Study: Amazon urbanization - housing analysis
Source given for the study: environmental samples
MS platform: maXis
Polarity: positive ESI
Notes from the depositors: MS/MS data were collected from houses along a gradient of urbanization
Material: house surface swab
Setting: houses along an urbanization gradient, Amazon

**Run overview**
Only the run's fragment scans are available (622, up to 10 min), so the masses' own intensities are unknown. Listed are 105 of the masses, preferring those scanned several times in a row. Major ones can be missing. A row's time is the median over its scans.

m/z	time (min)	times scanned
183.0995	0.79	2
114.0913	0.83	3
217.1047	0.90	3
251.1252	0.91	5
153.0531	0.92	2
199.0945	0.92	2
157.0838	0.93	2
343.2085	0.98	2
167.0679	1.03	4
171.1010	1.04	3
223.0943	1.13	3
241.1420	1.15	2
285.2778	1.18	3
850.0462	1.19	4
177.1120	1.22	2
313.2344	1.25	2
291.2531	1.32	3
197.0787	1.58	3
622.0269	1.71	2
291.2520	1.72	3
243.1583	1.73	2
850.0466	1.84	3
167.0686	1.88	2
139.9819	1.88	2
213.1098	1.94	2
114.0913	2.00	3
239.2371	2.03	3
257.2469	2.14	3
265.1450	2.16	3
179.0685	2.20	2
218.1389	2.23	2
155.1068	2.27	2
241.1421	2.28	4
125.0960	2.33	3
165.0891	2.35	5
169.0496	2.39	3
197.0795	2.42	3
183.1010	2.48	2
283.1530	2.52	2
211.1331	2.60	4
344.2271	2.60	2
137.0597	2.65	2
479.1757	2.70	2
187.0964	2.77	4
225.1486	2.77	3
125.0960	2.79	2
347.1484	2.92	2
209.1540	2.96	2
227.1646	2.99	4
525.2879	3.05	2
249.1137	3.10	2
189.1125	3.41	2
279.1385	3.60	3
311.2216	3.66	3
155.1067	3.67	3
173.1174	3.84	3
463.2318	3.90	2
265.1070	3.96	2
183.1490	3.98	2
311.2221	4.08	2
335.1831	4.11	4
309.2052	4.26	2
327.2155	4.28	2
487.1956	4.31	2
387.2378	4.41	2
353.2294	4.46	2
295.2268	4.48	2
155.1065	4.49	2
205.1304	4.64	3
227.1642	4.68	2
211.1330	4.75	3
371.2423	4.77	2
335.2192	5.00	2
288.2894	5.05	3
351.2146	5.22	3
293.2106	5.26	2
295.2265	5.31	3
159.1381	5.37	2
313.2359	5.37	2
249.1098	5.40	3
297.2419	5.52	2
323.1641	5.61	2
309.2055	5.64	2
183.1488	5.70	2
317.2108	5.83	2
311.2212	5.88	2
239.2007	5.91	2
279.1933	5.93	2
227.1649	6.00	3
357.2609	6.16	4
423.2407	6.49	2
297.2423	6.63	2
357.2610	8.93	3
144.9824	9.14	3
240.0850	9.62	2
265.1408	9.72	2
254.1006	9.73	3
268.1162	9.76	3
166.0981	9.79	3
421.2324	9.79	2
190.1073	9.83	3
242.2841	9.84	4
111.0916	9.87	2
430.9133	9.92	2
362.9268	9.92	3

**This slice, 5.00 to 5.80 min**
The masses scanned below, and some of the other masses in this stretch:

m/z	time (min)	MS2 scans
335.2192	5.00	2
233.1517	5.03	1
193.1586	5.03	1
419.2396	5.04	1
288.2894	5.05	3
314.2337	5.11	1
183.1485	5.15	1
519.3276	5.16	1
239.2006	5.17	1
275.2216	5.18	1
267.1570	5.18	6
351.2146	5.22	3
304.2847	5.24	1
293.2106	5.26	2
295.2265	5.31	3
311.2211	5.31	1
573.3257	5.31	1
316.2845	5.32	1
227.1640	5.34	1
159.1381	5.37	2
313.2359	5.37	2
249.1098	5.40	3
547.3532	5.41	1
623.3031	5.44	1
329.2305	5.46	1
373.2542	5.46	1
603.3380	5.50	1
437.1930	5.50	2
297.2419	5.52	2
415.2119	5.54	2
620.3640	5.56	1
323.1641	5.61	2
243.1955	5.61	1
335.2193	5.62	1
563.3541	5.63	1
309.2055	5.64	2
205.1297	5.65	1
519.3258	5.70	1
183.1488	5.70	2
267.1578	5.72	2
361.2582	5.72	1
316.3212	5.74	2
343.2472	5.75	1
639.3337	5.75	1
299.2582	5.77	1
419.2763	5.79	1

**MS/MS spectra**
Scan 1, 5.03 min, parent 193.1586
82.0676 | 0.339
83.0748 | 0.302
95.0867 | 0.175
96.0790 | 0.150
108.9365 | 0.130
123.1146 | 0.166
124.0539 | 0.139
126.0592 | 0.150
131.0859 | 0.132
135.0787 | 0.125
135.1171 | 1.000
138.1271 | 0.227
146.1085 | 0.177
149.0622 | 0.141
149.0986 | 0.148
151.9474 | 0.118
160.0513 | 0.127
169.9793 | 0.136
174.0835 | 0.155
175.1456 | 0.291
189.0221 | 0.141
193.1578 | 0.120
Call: Tentative composition C13H21O+. Much of the strong signal is not assigned to this ion.

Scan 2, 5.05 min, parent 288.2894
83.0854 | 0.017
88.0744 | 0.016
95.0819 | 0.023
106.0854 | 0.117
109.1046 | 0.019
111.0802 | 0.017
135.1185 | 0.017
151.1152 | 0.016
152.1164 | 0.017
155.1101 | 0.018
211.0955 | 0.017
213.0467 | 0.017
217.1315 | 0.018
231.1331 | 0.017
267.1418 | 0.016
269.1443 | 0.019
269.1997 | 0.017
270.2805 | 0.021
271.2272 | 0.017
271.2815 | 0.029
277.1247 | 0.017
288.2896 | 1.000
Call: Tentative composition C17H38NO2+.

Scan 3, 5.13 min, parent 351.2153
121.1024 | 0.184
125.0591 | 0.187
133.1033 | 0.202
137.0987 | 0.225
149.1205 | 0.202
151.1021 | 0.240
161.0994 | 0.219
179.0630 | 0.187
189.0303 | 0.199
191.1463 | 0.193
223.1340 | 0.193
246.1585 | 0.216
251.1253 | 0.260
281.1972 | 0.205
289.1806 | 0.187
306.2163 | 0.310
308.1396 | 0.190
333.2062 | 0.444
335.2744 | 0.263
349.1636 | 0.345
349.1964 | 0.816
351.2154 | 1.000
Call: Tentative composition C20H31O5+. Much of the strong signal is not assigned to this ion.

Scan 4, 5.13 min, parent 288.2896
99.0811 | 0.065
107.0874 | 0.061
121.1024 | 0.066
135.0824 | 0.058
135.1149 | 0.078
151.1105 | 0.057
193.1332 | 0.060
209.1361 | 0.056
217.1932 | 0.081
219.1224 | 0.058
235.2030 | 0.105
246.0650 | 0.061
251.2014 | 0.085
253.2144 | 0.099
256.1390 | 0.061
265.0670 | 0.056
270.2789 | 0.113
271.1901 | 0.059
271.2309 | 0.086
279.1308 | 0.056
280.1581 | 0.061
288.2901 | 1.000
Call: Tentative composition C17H38NO2+.

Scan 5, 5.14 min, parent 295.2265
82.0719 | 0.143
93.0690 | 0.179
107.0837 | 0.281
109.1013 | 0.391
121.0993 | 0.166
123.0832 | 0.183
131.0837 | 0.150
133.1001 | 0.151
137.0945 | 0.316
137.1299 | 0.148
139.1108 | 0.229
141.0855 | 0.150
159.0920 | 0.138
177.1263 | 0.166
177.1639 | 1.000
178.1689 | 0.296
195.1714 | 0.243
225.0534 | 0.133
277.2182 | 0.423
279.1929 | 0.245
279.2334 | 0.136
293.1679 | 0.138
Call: Tentative composition C18H31O3+. Much of the strong signal is not assigned to this ion.

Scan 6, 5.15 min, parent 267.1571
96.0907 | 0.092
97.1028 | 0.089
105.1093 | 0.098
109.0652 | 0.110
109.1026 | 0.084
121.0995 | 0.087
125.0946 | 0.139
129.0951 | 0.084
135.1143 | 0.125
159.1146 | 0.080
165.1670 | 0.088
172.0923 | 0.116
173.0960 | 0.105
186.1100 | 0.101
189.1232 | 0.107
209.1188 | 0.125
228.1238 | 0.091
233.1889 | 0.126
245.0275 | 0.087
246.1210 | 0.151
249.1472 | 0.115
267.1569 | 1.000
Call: Tentative composition C15H23O4+. The call may need more than this one scan.

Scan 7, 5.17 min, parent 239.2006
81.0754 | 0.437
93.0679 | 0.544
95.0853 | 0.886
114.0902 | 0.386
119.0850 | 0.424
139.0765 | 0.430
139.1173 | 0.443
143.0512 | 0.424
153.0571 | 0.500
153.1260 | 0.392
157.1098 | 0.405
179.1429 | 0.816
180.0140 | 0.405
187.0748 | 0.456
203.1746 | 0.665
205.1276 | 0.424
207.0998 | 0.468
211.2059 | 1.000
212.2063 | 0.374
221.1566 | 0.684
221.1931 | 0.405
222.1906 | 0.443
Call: Ion formula C15H27O2+; adduct and structure open. Much of the strong signal is not assigned to this ion.

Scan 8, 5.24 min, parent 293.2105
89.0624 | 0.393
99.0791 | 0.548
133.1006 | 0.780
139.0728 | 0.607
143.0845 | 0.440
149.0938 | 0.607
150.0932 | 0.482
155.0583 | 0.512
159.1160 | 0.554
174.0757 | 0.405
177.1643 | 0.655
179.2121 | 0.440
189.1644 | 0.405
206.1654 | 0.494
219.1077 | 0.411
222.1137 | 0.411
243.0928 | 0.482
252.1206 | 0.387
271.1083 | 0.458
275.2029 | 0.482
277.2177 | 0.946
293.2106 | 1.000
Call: Tentative composition C18H29O3+. Much of the strong signal is not assigned to this ion.

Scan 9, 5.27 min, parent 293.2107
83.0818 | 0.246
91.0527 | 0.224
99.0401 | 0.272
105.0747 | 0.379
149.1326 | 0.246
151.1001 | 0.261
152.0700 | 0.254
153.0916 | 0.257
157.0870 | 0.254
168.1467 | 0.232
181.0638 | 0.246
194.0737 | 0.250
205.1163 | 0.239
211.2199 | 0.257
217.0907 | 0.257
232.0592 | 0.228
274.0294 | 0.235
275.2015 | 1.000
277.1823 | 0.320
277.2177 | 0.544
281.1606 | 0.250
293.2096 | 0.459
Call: Tentative composition C18H29O3+. Much of the strong signal is not assigned to this ion.

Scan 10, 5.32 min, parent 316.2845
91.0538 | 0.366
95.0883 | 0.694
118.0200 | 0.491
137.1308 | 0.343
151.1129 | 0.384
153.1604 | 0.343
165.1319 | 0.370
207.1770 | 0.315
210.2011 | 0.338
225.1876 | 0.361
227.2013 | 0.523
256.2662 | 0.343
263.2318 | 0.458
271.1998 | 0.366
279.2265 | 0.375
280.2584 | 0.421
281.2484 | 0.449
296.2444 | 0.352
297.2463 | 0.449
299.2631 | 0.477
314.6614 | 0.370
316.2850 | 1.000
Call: Tentative composition C18H38NO3+. Much of the strong signal is not assigned to this ion.

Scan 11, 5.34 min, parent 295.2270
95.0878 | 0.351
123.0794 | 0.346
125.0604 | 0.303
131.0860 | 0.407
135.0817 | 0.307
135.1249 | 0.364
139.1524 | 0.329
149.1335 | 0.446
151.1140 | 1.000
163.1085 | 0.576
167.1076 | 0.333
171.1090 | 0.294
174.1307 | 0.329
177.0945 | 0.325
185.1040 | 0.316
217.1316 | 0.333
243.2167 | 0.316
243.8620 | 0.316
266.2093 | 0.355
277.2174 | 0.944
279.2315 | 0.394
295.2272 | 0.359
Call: Tentative composition C18H31O3+. Much of the strong signal is not assigned to this ion.

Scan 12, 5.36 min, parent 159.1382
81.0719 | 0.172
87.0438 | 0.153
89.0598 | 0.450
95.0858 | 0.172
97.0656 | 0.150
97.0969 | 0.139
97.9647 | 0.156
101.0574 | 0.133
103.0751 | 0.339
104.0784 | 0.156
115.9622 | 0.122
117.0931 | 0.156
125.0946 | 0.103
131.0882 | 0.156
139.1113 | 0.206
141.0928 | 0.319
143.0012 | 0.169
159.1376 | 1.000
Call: Ion C9H19O2+, likely [M+H]+ of C9H18O2; structure open.

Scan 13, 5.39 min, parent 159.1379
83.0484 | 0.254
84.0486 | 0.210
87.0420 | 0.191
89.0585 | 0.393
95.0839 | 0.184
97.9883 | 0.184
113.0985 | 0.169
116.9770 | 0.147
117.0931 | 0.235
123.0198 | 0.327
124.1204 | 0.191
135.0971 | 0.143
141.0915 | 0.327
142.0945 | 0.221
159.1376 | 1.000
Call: Tentative composition C9H19O2+.

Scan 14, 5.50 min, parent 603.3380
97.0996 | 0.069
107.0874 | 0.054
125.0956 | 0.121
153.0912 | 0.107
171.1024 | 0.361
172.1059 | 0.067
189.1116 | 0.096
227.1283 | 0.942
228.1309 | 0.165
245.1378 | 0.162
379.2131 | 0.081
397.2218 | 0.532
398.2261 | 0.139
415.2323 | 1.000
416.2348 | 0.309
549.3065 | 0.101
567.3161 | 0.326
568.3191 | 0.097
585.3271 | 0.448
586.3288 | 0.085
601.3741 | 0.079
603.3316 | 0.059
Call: Tentative composition C30H51O12+.
Annotated peaks: 125.0956 C8H13O+ | 153.0912 C9H13O2+ | 171.1024 C9H15O3+ | 189.1116 C9H17O4+ | 227.1283 C12H19O4+ | 245.1378 C12H21O5+ | 379.2131 C21H31O6+ | 397.2218 C21H33O7+ | 415.2323 C21H35O8+ (loss of C9H16O4) | 549.3065 C30H45O9+ (loss of 3 H2O) | 567.3161 C30H47O10+ (loss of 2 H2O) | 585.3271 C30H49O11+ (loss of H2O) | 603.3316 C30H51O12+ precursor

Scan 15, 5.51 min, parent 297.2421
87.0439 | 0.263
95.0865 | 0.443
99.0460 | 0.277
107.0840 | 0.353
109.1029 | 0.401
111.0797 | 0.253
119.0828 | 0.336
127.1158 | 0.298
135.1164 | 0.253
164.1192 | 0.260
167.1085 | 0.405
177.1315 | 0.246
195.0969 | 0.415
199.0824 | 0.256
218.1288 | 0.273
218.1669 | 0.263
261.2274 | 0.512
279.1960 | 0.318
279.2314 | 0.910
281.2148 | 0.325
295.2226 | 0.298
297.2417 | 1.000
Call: Tentative composition C18H33O3+. Much of the strong signal is not assigned to this ion.

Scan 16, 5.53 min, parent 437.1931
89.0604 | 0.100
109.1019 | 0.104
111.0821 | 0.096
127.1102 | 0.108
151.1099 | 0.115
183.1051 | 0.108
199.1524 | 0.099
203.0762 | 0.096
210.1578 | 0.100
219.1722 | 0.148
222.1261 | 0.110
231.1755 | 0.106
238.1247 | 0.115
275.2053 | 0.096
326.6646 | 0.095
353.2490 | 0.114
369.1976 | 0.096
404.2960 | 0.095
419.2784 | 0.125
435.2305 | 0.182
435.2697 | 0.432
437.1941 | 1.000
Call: Tentative composition C24H30NaO6+. This ion alone may not settle the call.

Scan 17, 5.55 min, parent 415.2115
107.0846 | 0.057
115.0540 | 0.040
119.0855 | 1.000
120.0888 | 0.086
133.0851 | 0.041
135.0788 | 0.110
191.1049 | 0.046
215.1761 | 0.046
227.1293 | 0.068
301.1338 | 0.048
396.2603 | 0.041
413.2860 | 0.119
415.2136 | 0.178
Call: Tentative composition C24H31O6+. (p = 0.83).
Annotated peaks: 107.0846 C8H11+ | 115.0540 C9H7+ | 119.0855 C9H11+ | 227.1293 C12H19O4+ (loss of C12H12O2) | 415.2136 C24H31O6+ precursor

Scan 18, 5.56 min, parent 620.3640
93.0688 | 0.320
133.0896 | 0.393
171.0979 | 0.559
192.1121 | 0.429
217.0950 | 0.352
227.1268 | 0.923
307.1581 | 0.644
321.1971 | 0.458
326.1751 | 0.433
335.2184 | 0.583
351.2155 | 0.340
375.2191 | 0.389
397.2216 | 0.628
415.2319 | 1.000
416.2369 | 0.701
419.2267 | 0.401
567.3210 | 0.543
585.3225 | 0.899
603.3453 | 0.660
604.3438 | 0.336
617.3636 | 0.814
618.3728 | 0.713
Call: Ion formula C30H54NO12+; adduct and structure open. This ion alone may not settle the call. (p = 0.90).
Annotated peaks: 93.0688 C7H9+ | 227.1268 C12H19O4+ | 307.1581 C20H21NO2+• | 326.1751 C20H24NO3+ | 351.2155 C20H31O5+ | 397.2216 C21H33O7+ | 415.2319 C21H35O8+ | 416.2369 C21H36O8+• | 419.2267 C20H35O9+ | 585.3225 C30H49O11+ (loss of H2O + NH3) | 604.3438 C30H52O12+•

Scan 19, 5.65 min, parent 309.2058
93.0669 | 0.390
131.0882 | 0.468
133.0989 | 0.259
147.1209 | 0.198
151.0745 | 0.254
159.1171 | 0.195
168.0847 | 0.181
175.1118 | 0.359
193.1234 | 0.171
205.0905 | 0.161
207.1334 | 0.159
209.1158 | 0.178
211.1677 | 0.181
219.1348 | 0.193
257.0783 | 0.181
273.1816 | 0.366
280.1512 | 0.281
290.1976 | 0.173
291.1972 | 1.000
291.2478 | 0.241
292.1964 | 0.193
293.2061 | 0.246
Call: Tentative composition C18H29O4+. Much of the strong signal is not assigned to this ion.

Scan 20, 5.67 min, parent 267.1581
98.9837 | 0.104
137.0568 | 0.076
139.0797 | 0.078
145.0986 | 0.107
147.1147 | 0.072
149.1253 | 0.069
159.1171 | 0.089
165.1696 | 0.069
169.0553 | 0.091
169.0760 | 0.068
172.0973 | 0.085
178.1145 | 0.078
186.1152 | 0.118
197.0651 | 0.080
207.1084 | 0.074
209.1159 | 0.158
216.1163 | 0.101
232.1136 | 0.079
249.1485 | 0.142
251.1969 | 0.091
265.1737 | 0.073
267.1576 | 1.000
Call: Tentative composition C15H23O4+.

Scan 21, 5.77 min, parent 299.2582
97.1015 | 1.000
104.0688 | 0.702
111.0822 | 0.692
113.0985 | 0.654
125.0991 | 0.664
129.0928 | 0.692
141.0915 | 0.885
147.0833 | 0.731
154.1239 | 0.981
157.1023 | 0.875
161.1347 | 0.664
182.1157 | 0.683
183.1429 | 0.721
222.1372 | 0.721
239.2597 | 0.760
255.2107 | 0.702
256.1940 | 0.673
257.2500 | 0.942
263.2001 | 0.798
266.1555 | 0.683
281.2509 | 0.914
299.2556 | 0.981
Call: Tentative composition C18H35O3+. Much of the strong signal is not assigned to this ion.

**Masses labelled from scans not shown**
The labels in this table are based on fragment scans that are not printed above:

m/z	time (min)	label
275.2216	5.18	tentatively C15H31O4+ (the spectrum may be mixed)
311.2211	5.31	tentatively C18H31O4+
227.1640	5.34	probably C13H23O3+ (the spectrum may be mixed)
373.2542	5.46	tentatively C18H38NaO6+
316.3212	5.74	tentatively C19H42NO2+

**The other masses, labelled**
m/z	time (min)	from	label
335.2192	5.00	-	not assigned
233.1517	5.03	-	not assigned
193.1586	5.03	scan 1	tentatively C13H21O+ (the spectrum may be mixed)
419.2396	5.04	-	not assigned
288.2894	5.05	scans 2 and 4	tentatively C17H38NO2+
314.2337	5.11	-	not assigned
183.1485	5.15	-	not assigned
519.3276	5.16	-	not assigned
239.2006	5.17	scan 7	probably C15H27O2+ (the spectrum may be mixed)
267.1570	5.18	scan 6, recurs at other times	tentatively C15H23O4+ (perhaps background, or a peak's tail)
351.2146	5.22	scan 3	tentatively C20H31O5+ (the spectrum may be mixed)
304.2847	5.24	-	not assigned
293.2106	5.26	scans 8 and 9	tentatively C18H29O3+ (the spectrum may be mixed)
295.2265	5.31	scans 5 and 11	tentatively C18H31O3+ (the spectrum may be mixed)
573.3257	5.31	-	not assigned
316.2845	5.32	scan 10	tentatively C18H38NO3+ (the spectrum may be mixed)
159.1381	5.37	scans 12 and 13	probably C9H18O2 [M+H]+
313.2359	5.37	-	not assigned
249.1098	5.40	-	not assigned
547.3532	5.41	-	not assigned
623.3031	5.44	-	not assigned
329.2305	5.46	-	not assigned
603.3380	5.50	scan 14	tentatively C30H51O12+
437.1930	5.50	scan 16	tentatively C24H30NaO6+
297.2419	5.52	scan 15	tentatively C18H33O3+ (the spectrum may be mixed)
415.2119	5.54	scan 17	tentatively C24H31O6+
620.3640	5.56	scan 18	probably C30H54NO12+
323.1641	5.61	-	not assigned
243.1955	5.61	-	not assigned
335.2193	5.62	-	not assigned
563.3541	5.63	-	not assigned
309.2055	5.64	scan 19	tentatively C18H29O4+ (the spectrum may be mixed)
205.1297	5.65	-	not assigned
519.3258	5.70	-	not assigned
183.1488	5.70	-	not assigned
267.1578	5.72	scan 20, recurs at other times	tentatively C15H23O4+ (perhaps background, or a peak's tail)
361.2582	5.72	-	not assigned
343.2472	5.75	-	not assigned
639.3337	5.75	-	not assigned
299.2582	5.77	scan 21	tentatively C18H35O3+ (the spectrum may be mixed)
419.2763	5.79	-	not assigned